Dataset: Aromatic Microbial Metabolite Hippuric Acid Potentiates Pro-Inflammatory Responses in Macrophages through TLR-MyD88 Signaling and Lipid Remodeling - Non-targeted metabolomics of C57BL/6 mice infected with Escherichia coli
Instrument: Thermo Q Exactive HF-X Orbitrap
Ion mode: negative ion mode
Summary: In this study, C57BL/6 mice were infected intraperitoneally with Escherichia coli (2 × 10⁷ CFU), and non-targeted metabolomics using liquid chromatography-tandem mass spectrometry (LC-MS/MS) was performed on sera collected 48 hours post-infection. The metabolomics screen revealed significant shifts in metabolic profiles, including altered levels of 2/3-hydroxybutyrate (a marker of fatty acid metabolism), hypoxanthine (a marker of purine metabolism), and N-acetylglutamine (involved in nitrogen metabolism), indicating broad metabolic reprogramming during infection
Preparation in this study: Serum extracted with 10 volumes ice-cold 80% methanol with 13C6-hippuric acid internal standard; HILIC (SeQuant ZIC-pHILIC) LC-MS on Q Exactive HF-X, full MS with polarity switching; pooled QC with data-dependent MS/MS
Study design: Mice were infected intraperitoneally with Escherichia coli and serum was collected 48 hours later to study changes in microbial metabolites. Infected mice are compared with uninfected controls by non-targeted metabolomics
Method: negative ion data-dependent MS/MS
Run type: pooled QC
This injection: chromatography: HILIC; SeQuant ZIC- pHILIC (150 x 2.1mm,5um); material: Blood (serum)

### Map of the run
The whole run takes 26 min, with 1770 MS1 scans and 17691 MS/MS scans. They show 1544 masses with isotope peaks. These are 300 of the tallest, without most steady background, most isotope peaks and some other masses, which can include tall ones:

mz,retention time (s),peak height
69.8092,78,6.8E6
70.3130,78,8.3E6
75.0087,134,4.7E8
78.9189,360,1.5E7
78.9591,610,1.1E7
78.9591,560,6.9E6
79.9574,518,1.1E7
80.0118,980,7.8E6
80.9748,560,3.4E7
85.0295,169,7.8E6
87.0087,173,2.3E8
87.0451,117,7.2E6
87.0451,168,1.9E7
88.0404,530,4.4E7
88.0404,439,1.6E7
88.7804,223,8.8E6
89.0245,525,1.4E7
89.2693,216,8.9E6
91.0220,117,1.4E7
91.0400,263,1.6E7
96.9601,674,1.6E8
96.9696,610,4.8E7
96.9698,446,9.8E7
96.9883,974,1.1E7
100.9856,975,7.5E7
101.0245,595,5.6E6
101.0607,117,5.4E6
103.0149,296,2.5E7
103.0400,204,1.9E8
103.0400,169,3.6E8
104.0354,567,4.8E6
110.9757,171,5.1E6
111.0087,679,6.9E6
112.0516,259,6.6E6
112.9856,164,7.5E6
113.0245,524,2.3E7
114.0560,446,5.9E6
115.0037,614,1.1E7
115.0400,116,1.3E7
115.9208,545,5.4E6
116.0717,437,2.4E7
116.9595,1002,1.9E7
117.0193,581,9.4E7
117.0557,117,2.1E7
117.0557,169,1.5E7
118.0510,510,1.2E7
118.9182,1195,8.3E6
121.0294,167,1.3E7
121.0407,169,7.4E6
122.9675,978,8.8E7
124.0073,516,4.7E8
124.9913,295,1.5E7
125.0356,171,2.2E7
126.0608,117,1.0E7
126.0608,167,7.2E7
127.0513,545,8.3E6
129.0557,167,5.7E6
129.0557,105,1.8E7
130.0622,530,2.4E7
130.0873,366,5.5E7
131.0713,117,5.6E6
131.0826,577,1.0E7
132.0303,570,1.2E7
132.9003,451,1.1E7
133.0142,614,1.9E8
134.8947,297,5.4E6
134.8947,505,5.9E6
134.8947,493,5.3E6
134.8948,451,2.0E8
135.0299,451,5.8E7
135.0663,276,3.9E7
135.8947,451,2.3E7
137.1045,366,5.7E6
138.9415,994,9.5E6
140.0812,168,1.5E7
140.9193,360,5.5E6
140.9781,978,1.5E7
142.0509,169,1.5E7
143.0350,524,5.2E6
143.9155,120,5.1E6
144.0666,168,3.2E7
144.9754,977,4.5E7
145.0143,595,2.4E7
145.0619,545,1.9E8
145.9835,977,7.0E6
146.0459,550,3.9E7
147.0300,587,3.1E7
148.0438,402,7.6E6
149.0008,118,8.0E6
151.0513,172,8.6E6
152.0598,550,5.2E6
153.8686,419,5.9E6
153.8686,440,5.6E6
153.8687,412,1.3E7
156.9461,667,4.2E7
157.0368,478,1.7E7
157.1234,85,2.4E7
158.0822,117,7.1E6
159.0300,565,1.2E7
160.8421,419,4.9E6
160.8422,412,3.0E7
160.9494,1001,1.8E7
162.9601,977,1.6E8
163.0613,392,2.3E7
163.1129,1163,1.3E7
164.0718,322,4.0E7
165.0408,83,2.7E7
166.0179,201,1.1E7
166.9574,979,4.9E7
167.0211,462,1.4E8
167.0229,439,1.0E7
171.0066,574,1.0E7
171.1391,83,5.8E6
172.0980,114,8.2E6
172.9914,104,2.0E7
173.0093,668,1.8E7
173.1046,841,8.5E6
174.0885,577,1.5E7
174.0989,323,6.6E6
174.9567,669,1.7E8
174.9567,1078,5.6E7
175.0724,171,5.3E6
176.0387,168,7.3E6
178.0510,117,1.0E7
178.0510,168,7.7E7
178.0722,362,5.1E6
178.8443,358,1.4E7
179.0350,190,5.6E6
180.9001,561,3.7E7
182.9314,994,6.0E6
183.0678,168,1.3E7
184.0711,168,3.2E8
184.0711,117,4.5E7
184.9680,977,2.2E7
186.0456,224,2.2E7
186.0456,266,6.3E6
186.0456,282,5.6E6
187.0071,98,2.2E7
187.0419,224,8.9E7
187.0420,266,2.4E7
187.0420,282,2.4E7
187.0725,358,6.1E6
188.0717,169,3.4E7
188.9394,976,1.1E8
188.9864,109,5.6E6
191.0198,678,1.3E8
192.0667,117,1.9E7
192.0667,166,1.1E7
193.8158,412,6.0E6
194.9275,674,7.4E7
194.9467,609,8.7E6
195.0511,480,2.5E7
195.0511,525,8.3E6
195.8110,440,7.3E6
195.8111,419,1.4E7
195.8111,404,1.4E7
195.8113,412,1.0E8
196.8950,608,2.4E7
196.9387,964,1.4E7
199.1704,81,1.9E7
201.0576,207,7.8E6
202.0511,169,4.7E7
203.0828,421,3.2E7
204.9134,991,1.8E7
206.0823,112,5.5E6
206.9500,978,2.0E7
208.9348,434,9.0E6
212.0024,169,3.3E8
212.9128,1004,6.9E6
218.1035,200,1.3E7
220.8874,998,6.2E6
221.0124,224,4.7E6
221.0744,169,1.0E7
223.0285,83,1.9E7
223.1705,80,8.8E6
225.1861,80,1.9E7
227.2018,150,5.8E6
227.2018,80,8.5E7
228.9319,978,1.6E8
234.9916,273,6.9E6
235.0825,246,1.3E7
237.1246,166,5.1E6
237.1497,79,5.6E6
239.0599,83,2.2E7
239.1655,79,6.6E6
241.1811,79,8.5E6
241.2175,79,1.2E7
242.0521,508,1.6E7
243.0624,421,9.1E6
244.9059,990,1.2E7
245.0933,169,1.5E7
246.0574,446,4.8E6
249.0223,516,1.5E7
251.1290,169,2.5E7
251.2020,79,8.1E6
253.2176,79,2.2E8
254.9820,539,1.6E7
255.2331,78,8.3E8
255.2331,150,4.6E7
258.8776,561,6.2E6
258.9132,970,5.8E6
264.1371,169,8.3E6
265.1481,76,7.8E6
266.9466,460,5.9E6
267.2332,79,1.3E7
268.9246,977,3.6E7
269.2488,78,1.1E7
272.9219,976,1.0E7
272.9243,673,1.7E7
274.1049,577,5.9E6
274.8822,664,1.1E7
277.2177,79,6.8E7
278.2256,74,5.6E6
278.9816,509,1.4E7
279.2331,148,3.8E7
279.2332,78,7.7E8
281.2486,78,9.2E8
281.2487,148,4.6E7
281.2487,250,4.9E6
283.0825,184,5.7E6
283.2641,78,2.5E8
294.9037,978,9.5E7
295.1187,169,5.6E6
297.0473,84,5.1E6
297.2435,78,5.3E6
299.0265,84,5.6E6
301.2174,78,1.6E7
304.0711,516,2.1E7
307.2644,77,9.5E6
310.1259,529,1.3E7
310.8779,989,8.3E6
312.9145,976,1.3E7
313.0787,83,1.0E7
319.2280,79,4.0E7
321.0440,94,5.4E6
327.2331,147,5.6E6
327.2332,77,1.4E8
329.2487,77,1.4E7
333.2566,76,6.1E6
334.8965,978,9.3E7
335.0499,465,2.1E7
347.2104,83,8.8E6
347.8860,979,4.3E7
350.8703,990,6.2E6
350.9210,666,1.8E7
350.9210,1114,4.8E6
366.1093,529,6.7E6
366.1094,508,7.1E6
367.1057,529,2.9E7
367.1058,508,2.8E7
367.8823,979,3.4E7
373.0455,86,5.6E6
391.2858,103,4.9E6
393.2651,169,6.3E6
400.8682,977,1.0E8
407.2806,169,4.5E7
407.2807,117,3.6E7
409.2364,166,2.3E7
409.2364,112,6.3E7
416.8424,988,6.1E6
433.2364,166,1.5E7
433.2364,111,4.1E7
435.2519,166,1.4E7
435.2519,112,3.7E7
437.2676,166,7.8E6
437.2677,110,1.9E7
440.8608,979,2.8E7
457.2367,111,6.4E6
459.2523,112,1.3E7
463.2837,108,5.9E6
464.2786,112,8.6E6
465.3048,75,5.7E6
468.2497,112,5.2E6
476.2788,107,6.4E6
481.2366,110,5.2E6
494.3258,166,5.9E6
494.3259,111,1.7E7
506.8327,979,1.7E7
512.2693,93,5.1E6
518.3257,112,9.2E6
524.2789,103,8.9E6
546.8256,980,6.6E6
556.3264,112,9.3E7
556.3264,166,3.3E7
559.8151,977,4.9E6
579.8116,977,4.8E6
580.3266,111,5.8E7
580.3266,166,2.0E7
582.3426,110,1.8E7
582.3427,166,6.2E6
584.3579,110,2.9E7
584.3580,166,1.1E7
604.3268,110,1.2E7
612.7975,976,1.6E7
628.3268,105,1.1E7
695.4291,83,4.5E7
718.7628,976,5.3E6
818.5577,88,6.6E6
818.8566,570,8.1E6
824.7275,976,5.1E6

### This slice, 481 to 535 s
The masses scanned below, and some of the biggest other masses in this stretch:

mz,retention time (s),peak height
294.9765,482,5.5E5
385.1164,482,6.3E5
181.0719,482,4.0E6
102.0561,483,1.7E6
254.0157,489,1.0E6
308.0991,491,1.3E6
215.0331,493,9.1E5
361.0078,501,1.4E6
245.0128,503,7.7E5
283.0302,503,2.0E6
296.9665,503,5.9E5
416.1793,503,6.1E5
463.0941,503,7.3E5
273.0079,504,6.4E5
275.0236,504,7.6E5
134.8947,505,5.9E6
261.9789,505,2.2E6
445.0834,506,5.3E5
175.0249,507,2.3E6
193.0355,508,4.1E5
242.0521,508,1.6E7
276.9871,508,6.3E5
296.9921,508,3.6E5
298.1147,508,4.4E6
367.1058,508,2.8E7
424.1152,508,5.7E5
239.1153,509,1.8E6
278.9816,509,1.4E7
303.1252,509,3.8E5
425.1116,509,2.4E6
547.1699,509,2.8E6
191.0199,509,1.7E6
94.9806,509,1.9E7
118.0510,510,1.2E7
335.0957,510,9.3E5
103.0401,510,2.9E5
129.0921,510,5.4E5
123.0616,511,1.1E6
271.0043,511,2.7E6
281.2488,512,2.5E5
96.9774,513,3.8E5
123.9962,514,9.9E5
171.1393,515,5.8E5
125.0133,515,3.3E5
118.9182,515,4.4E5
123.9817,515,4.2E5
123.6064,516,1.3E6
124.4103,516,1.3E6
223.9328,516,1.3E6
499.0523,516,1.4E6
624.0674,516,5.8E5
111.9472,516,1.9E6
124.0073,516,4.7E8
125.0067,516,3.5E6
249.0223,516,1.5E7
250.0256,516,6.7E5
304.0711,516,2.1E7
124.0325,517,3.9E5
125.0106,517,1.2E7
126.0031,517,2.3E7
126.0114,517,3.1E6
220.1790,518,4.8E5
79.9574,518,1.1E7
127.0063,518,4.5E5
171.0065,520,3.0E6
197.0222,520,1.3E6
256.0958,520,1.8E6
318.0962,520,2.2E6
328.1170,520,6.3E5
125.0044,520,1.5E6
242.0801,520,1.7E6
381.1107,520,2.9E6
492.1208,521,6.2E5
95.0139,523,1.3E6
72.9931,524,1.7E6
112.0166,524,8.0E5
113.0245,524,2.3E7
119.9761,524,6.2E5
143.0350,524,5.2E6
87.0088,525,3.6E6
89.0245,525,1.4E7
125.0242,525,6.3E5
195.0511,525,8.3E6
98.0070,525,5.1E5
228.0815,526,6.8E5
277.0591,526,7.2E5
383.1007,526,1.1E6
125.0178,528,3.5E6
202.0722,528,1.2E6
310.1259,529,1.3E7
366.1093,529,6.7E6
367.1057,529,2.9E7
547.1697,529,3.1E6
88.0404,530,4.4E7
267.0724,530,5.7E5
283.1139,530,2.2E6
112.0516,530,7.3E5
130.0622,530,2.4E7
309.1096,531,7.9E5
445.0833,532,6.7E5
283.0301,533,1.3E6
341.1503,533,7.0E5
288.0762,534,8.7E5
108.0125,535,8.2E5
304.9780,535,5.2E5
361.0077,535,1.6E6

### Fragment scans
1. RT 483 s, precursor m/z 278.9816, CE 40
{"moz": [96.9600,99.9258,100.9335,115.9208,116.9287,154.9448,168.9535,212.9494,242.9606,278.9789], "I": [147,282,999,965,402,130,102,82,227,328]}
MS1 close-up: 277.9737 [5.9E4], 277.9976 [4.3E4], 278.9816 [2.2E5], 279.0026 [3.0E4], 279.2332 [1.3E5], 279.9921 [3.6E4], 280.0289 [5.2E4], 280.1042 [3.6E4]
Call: Likely inorganic or metal-containing ion. Confidence 0.80.

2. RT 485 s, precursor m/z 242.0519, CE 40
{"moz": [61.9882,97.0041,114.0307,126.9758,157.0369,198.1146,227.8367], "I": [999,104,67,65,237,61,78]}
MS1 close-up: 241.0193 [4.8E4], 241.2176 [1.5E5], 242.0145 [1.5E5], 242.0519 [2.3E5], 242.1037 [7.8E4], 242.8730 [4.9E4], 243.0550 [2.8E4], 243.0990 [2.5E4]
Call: Neutral losses: C6H12O6 to 61.9882. Formula candidates: C6H12NO9- 0.51. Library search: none. The spectrum may be mixed.

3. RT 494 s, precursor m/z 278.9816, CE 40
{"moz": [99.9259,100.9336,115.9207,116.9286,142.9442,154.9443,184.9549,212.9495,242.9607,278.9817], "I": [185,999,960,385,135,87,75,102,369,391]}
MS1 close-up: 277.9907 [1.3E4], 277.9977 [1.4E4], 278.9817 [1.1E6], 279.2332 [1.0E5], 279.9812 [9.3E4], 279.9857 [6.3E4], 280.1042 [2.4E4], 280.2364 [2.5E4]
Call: Likely inorganic or metal-containing ion. Confidence 0.80.

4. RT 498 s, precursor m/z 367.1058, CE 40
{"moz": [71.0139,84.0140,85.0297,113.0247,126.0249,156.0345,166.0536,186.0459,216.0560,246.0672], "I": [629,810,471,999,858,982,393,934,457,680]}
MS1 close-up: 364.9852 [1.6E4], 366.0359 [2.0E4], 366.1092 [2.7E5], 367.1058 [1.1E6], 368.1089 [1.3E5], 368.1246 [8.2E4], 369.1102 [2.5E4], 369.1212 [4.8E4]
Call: No formula scored well. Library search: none.

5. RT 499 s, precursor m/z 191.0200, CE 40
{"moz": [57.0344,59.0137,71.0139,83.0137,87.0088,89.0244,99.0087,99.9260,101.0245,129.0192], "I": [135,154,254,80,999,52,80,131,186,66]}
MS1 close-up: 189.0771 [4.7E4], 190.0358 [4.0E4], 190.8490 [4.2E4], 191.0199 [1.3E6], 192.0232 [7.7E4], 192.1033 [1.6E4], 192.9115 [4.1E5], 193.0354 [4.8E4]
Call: The ion is C6H7O7-. Confidence 1.00.
Assigned peaks: 57.0344 C3H5O- | 59.0137 C2H3O2- | 71.0139 C3H3O2- | 83.0137 C4H3O2- | 87.0088 C3H3O3- | 89.0244 C3H5O3- | 99.0087 C4H3O3- (loss of C2H4O4) | 101.0245 C4H5O3- (loss of C2H2O4) | 129.0192 C5H5O4- (loss of CH2O3)

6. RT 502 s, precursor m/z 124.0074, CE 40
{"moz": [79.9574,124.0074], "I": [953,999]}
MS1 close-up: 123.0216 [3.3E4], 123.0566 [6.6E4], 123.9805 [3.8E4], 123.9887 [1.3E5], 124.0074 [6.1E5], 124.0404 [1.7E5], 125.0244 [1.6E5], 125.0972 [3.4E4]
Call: [M-H]- of C2H7NO3S; best candidate, uncertain: Taurine, NCCS(=O)(=O)O. Confidence 0.54.
Ranked candidates for C2H7NO3S [M-H]-: Taurine, NCCS(=O)(=O)O, p=0.54 | dimethylsulfamic acid, CN(C)S(=O)(=O)O, p=0.04 | other, p=0.42

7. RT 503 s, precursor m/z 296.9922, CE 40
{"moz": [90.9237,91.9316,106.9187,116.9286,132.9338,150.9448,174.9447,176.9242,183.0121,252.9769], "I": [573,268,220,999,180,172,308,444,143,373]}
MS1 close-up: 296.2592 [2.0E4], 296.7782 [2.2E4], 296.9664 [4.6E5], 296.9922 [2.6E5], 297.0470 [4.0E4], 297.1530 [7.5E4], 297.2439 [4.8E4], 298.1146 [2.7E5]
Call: Likely inorganic or metal-containing ion. Confidence 0.80. The spectrum may be mixed.

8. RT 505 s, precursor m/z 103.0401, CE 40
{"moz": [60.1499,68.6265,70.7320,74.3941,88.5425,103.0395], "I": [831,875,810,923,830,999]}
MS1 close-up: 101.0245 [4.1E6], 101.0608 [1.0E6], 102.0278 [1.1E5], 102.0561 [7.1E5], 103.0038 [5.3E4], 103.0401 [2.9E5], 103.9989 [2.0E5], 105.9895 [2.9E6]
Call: Best ion formula, uncertain: C4H7O3-. This ion alone may not settle the call. Much of the strong signal is not assigned to this ion.

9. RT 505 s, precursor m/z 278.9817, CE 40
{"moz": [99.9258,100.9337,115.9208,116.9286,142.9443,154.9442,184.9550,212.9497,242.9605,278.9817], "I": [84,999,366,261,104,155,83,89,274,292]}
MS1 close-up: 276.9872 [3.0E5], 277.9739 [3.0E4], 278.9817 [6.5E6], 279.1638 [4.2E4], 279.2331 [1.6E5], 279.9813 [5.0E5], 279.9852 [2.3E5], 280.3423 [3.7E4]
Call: Likely inorganic or metal-containing ion. Confidence 0.80.

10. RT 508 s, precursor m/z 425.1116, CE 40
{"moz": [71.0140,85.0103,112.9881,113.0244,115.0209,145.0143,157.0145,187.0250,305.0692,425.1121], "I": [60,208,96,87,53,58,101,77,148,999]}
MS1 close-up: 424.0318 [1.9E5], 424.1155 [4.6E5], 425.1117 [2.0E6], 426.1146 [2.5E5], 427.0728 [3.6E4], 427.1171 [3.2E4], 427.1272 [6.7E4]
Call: No formula scored well. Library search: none.

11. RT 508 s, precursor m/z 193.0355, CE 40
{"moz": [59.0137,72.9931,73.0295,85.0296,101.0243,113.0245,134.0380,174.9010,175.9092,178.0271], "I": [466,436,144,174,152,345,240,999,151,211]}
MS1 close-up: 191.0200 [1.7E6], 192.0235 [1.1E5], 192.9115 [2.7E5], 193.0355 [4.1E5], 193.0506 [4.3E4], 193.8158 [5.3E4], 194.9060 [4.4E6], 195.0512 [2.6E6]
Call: The ion is C6H9O7-.

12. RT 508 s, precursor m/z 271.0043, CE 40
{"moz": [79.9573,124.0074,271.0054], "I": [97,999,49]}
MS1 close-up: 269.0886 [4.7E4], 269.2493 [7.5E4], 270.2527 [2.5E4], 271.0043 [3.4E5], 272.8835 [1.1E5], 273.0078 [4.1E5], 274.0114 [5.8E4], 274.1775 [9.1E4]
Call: Best ion formula, uncertain: C4H12N2NaO6S2-. This ion alone may not settle the call. Confidence 0.75.
Assigned peaks: 124.0074 C2H6NO3S- | 271.0054 precursor

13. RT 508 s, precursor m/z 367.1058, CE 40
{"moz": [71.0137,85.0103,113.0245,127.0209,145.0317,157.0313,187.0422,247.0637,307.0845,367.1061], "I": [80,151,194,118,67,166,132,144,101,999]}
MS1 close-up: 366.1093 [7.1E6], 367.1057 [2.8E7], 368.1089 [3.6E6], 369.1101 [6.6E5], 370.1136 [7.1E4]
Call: Neutral losses: C2H4O2 to 307.0845, C6H12O6 to 187.0422. No formula scored well. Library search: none.

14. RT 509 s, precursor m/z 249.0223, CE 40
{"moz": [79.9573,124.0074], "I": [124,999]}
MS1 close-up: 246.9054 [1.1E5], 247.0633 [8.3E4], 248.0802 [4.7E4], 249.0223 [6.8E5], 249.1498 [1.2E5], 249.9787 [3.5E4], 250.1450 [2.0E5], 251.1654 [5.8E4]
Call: Comes out with scan 6, and together they fit one molecule, C2H7NO3S, as [M-H]- there and [2M-H]- here. That would make the ion C4H13N2O6S2-.
Assigned peaks: 124.0074 C2H6NO3S-

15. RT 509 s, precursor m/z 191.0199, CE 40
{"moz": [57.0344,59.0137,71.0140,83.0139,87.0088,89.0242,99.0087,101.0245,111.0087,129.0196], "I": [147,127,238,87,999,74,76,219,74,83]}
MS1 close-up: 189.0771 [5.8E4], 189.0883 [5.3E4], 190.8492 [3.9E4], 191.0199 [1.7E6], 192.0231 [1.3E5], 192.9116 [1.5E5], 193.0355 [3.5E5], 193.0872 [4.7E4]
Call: The ion is C6H7O7-. Confidence 1.00.
Assigned peaks: 57.0344 C3H5O- | 59.0137 C2H3O2- | 71.0140 C3H3O2- | 83.0139 C4H3O2- | 87.0088 C3H3O3- | 89.0242 C3H5O3- | 99.0087 C4H3O3- (loss of C2H4O4) | 101.0245 C4H5O3- (loss of C2H2O4) | 111.0087 C5H3O3- (loss of CH4O4) | 129.0196 C5H5O4- (loss of CH2O3)

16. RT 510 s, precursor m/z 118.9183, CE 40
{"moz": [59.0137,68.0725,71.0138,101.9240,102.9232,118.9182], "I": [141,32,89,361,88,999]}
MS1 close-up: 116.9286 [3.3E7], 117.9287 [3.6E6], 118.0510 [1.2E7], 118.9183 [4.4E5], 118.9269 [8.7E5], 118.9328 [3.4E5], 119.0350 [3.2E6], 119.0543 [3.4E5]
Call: Likely inorganic or metal-containing ion. A better scan would help confirm this. Confidence 0.78. The spectrum may be mixed.

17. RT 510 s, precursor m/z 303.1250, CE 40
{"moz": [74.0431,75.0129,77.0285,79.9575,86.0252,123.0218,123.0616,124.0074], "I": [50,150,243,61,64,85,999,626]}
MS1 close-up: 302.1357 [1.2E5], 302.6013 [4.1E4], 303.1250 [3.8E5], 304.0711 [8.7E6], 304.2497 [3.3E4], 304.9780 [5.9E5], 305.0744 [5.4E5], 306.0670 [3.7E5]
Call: Neutral losses: C6H12O6 to 123.0616. No formula scored well. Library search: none.

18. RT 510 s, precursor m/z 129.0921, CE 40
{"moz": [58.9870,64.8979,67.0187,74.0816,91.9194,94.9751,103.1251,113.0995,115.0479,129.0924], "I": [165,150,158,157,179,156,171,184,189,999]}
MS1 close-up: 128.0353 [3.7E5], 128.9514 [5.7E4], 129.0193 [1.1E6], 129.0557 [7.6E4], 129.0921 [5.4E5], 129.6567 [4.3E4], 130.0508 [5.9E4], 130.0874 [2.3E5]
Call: Best ion formula, uncertain: C7H13O2-. Much of the strong signal is not assigned to this ion. The spectrum may be mixed.

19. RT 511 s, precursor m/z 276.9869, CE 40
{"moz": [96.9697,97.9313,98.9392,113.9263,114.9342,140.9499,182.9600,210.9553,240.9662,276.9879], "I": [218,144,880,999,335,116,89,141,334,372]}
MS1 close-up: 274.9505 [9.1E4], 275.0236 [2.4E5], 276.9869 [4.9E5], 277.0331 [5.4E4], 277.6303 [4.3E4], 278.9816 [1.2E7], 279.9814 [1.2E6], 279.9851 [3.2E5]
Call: Likely inorganic or metal-containing ion. Confidence 0.80.

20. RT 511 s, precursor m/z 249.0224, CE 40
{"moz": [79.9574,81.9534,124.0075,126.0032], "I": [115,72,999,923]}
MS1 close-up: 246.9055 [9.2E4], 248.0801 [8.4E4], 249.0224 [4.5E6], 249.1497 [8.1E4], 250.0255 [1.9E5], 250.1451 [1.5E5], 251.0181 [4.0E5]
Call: Elutes with scan 6, and the two masses fit one molecule, C2H7NO3S, as [M-H]- there and [2M-H]- here. So this ion is probably C4H13N2O6S2-.
Assigned peaks: 124.0075 C2H6NO3S-

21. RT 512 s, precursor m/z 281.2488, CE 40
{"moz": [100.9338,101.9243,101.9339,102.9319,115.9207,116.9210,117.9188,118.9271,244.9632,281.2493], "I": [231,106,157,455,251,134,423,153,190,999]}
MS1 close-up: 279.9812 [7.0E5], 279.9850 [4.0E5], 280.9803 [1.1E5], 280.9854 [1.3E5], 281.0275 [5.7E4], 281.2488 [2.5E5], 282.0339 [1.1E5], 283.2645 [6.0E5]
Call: Best ion formula, uncertain: C18H33O2-. Much of the strong signal is not assigned to this ion. The spectrum may be mixed.

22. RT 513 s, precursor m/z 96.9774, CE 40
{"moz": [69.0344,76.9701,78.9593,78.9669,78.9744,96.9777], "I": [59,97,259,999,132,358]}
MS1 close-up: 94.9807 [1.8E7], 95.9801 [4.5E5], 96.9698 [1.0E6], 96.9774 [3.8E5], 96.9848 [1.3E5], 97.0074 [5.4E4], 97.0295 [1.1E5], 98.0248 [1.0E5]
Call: Likely inorganic or metal-containing ion. Confidence 0.80. The spectrum may be mixed.

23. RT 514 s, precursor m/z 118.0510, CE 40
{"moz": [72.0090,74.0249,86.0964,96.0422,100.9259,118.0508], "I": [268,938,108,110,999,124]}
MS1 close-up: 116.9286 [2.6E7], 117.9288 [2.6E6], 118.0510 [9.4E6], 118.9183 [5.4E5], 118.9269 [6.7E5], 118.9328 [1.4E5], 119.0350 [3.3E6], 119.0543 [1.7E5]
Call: The ion is C4H8NO3-.

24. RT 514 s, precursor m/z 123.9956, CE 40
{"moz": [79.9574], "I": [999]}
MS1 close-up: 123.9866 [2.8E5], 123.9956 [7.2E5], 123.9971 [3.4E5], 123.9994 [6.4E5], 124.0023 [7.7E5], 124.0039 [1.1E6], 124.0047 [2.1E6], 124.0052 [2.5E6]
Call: Likely inorganic or metal-containing ion. Confidence 0.80. The spectrum may be mixed.

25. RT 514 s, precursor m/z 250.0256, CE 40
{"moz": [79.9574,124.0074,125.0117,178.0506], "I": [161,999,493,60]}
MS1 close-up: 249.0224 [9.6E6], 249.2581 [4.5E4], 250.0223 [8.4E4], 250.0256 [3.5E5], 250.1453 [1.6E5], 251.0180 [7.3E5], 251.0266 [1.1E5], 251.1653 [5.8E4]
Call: Best ion formula, uncertain: C4H13N2O6S2-. The selected precursor is its M+1 isotope peak. Confidence 0.73.

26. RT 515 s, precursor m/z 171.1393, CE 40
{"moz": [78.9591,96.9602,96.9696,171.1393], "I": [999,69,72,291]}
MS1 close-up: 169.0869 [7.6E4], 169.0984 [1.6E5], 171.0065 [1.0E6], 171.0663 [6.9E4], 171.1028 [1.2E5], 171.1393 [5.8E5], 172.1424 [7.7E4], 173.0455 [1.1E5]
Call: Ion C10H19O2-, likely [M-H]- of C10H20O2; structure open. Much of the strong signal is not assigned to this ion. The spectrum may be mixed.

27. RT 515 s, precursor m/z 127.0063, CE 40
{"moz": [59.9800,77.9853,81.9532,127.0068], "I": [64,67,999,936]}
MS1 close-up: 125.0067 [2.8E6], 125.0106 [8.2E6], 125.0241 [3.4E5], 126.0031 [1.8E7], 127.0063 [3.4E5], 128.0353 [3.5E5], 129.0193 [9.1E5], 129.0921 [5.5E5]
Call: Likely inorganic or metal-containing ion. A better scan would help confirm this. Confidence 0.78.

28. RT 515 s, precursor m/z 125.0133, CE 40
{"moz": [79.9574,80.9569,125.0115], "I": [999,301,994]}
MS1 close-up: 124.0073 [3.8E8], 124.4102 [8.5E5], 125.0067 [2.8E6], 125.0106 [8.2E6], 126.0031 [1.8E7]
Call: Likely inorganic or metal-containing ion. Confidence 0.80.

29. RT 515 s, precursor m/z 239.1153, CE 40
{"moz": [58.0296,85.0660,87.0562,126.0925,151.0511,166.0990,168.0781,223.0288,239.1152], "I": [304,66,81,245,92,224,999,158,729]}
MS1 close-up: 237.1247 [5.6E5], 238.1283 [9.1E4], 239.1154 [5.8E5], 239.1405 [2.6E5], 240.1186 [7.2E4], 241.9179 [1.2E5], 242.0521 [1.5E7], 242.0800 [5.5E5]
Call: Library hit: Anserine; C10H16N4O3; [M-H]-; c1(CC(N=C(O)CCN)C(=O)O)cncn1C. Belongs to Peptidomimetics.
Assigned peaks: 58.0296 C2H4NO- | 87.0562 C3H7N2O- | 151.0511 C7H7N2O2- (*C(Cc1cncn1C)C(=O)O) | 166.0990 C8H12N3O- (loss of C2H3NO2) | 168.0781 C7H10N3O2- (loss of C3H5NO) | 239.1152 precursor

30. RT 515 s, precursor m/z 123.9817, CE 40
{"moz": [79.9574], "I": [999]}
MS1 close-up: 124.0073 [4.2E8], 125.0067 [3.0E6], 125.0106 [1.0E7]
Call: Likely inorganic or metal-containing ion. Confidence 0.65. The spectrum may be mixed.

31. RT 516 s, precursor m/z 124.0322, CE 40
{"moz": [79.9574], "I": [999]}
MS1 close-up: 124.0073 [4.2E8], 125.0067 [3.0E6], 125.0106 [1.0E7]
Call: Likely inorganic or metal-containing ion. Confidence 0.80. The spectrum may be mixed.

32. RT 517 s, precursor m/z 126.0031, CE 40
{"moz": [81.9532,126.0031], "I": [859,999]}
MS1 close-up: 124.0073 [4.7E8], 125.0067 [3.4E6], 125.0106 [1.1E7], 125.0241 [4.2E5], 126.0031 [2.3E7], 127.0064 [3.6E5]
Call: Likely inorganic or metal-containing ion. Confidence 0.65.

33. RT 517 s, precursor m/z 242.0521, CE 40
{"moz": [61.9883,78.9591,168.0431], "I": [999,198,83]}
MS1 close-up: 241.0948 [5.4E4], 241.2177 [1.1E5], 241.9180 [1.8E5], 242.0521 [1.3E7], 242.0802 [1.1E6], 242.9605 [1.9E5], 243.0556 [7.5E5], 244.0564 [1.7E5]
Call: Best ion formula, uncertain: C6H12NO9-. Confidence 0.70.

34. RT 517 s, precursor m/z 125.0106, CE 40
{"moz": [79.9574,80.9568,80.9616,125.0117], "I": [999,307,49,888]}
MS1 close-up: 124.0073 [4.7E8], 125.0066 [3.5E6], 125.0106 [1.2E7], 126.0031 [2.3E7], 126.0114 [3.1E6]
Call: Likely inorganic or metal-containing ion. Confidence 0.80.

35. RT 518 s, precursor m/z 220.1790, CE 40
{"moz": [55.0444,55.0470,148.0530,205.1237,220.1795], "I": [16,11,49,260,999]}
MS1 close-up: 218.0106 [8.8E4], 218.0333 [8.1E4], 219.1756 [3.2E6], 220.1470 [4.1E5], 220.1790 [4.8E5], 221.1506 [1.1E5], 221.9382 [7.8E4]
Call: Best ion formula, uncertain: C15H23O-. The selected precursor is its M+1 isotope peak.

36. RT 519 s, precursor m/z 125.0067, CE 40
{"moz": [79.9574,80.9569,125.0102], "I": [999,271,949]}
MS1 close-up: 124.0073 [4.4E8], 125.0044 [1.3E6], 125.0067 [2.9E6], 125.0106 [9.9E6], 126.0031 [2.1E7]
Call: Likely inorganic or metal-containing ion. Confidence 0.80. The spectrum may be mixed.

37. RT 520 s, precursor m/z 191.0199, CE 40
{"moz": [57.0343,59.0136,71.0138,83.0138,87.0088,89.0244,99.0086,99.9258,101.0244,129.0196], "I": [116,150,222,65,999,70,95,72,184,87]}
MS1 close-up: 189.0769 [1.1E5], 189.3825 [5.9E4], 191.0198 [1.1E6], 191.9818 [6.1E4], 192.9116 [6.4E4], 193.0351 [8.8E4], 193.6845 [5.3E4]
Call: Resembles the [M-H]- spectrum of 2-keto-3-deoxy-d-gluconic acid (O=C(O)C(=O)CC(O)C(O)CO, m/z 177.0405); the precursor differs by +O -H2. Likely C6H8O7, observed as [M-H]-. Most simply CH2 oxidized to a carbonyl, position undetermined. The scaffold is a hypothesis.
Assigned peaks: 57.0343 C3H5O- | 59.0136 C2H3O2- | 71.0138 C3H3O2- | 83.0138 C4H3O2- | 87.0088 C3H3O3- | 99.0086 C4H3O3- (loss of C2H4O4) | 129.0196 C5H5O4- (loss of CH2O3)

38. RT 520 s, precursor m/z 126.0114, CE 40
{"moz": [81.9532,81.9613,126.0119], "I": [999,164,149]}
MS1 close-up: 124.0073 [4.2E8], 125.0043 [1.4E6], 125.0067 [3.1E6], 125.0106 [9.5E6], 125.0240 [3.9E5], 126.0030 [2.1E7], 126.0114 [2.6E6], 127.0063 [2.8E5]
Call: Likely inorganic or metal-containing ion. Confidence 0.80. The spectrum may be mixed.

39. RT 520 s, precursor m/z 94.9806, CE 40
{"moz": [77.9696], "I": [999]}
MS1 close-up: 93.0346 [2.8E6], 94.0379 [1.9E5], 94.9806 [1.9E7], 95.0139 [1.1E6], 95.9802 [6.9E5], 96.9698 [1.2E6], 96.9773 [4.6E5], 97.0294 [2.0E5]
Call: The ion is CH3O3S-. May be an in-source fragment. Much of the strong signal is not assigned to this ion.

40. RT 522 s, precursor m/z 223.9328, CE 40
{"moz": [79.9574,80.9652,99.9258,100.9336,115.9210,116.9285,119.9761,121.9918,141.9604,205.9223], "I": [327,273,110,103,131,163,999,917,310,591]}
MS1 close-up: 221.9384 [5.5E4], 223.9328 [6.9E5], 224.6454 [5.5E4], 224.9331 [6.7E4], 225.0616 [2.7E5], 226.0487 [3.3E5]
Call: Likely inorganic or metal-containing ion. Confidence 0.80.

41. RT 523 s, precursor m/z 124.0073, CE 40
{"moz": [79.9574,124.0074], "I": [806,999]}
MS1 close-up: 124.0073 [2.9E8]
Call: C2H7NO3S, seen as [M-H]-; assigned to Taurine, NCCS(=O)(=O)O. Confidence 0.97. Class: Organic sulfonic acids and derivatives.
Ranked candidates for C2H7NO3S [M-H]-: Taurine, NCCS(=O)(=O)O, p=0.97 | other, p=0.03

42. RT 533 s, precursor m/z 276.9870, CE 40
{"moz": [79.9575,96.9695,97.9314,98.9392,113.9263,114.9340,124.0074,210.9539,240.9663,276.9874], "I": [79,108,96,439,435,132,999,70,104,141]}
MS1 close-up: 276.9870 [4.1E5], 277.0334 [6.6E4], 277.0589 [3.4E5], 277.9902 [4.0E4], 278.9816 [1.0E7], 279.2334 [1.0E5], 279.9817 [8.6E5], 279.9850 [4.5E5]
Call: Likely inorganic or metal-containing ion. Confidence 0.80.

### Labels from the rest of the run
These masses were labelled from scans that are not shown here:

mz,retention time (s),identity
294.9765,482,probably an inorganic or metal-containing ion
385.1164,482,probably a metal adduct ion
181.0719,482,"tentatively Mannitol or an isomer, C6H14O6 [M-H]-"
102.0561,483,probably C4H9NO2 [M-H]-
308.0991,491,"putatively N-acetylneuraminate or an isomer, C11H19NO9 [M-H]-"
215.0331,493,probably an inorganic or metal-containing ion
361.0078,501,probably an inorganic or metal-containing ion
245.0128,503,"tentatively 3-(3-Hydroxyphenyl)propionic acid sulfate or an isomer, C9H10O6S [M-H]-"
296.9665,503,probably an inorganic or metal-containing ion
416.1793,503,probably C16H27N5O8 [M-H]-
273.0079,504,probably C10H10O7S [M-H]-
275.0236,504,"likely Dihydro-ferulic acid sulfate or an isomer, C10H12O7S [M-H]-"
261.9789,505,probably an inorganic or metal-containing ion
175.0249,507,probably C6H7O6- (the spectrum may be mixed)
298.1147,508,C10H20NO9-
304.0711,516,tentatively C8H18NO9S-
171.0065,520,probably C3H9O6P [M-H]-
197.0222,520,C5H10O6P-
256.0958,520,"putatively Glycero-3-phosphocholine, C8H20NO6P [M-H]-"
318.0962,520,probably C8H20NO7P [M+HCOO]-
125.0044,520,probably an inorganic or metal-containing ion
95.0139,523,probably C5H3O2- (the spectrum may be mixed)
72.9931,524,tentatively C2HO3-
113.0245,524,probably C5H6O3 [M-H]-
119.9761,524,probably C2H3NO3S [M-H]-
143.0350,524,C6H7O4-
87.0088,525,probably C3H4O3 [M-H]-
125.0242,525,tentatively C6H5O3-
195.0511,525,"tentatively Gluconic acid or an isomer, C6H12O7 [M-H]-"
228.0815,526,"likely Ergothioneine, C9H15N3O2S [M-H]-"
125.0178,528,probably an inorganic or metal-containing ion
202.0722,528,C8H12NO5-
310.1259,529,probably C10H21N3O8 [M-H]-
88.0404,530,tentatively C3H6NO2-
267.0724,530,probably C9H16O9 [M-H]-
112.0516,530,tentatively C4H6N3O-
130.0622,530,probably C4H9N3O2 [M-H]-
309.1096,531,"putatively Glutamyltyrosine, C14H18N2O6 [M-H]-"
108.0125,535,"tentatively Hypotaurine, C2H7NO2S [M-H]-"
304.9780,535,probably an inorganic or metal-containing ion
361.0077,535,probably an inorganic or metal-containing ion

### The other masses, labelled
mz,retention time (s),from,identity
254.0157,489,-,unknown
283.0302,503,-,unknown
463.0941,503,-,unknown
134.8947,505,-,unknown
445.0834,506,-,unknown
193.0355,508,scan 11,probably C6H9O7-
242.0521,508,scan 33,tentatively C6H12NO9-
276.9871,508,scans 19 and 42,probably an inorganic or metal-containing ion
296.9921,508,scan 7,probably an inorganic or metal-containing ion
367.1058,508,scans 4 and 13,unknown
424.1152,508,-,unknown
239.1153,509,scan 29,"putatively Anserine, C10H16N4O3 [M-H]-"
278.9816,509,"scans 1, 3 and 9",probably an inorganic or metal-containing ion
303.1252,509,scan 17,unknown
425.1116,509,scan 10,unknown
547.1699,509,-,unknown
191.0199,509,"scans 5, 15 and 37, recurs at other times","probably C6H8O7 [M-H]- (perhaps background, or a peak's tail)"
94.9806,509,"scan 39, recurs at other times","probably CH3O3S- (the spectrum may be mixed) (perhaps background, or a peak's tail)"
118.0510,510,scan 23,probably C4H8NO3-
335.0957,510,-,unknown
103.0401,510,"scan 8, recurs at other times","tentatively C4H7O3- (the spectrum may be mixed) (perhaps background, or a peak's tail)"
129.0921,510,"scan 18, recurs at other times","tentatively C7H13O2- (the spectrum may be mixed) (perhaps background, or a peak's tail)"
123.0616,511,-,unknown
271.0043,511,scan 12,tentatively C4H12N2NaO6S2-
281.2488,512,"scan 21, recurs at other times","tentatively C18H33O2- (the spectrum may be mixed) (perhaps background, or a peak's tail)"
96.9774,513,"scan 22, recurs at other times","probably an inorganic or metal-containing ion (perhaps background, or a peak's tail)"
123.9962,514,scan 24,probably an inorganic or metal-containing ion
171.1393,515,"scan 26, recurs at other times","probably C10H20O2 [M-H]- (the spectrum may be mixed) (perhaps background, or a peak's tail)"
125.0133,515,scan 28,probably an inorganic or metal-containing ion
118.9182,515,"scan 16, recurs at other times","probably an inorganic or metal-containing ion (perhaps background, or a peak's tail)"
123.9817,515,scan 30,probably an inorganic or metal-containing ion
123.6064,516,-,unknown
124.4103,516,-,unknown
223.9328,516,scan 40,probably an inorganic or metal-containing ion
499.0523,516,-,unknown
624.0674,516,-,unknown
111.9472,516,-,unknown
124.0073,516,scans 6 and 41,"Taurine, C2H7NO3S [M-H]-"
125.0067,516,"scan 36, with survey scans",probably an isotope peak of 124.0073
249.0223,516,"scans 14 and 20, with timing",probably [2M-H]- of the molecule that gives 124.0073 (Taurine)
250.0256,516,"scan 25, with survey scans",probably an isotope peak of 249.0223
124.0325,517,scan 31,probably an inorganic or metal-containing ion
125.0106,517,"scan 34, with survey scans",probably an isotope peak of 124.0073
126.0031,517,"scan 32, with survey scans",probably an isotope peak of 124.0073
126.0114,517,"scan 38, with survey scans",probably an isotope peak of 124.0073
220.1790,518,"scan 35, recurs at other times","perhaps an isotope peak of C15H23O- (perhaps background, or a peak's tail)"
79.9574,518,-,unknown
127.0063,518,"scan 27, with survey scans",probably an isotope peak of 124.0073
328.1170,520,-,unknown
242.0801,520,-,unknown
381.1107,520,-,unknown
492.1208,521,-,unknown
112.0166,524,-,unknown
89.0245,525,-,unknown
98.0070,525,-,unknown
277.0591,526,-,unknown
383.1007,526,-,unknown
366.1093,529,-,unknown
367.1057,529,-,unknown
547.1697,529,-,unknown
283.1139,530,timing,probably [2M+Na-2H]- of the molecule that gives 130.0622 (C4H9N3O2)
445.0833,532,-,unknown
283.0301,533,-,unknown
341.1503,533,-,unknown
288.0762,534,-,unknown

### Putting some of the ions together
- At 516 s, 2 masses probably come from one molecule, Taurine (C2H7NO3S): 124.0073 [M-H]- and 249.0223 [2M-H]-.
- At 530 s, 2 masses probably come from one molecule, C4H9N3O2: 130.0622 [M-H]- and 283.1139 [2M+Na-2H]-.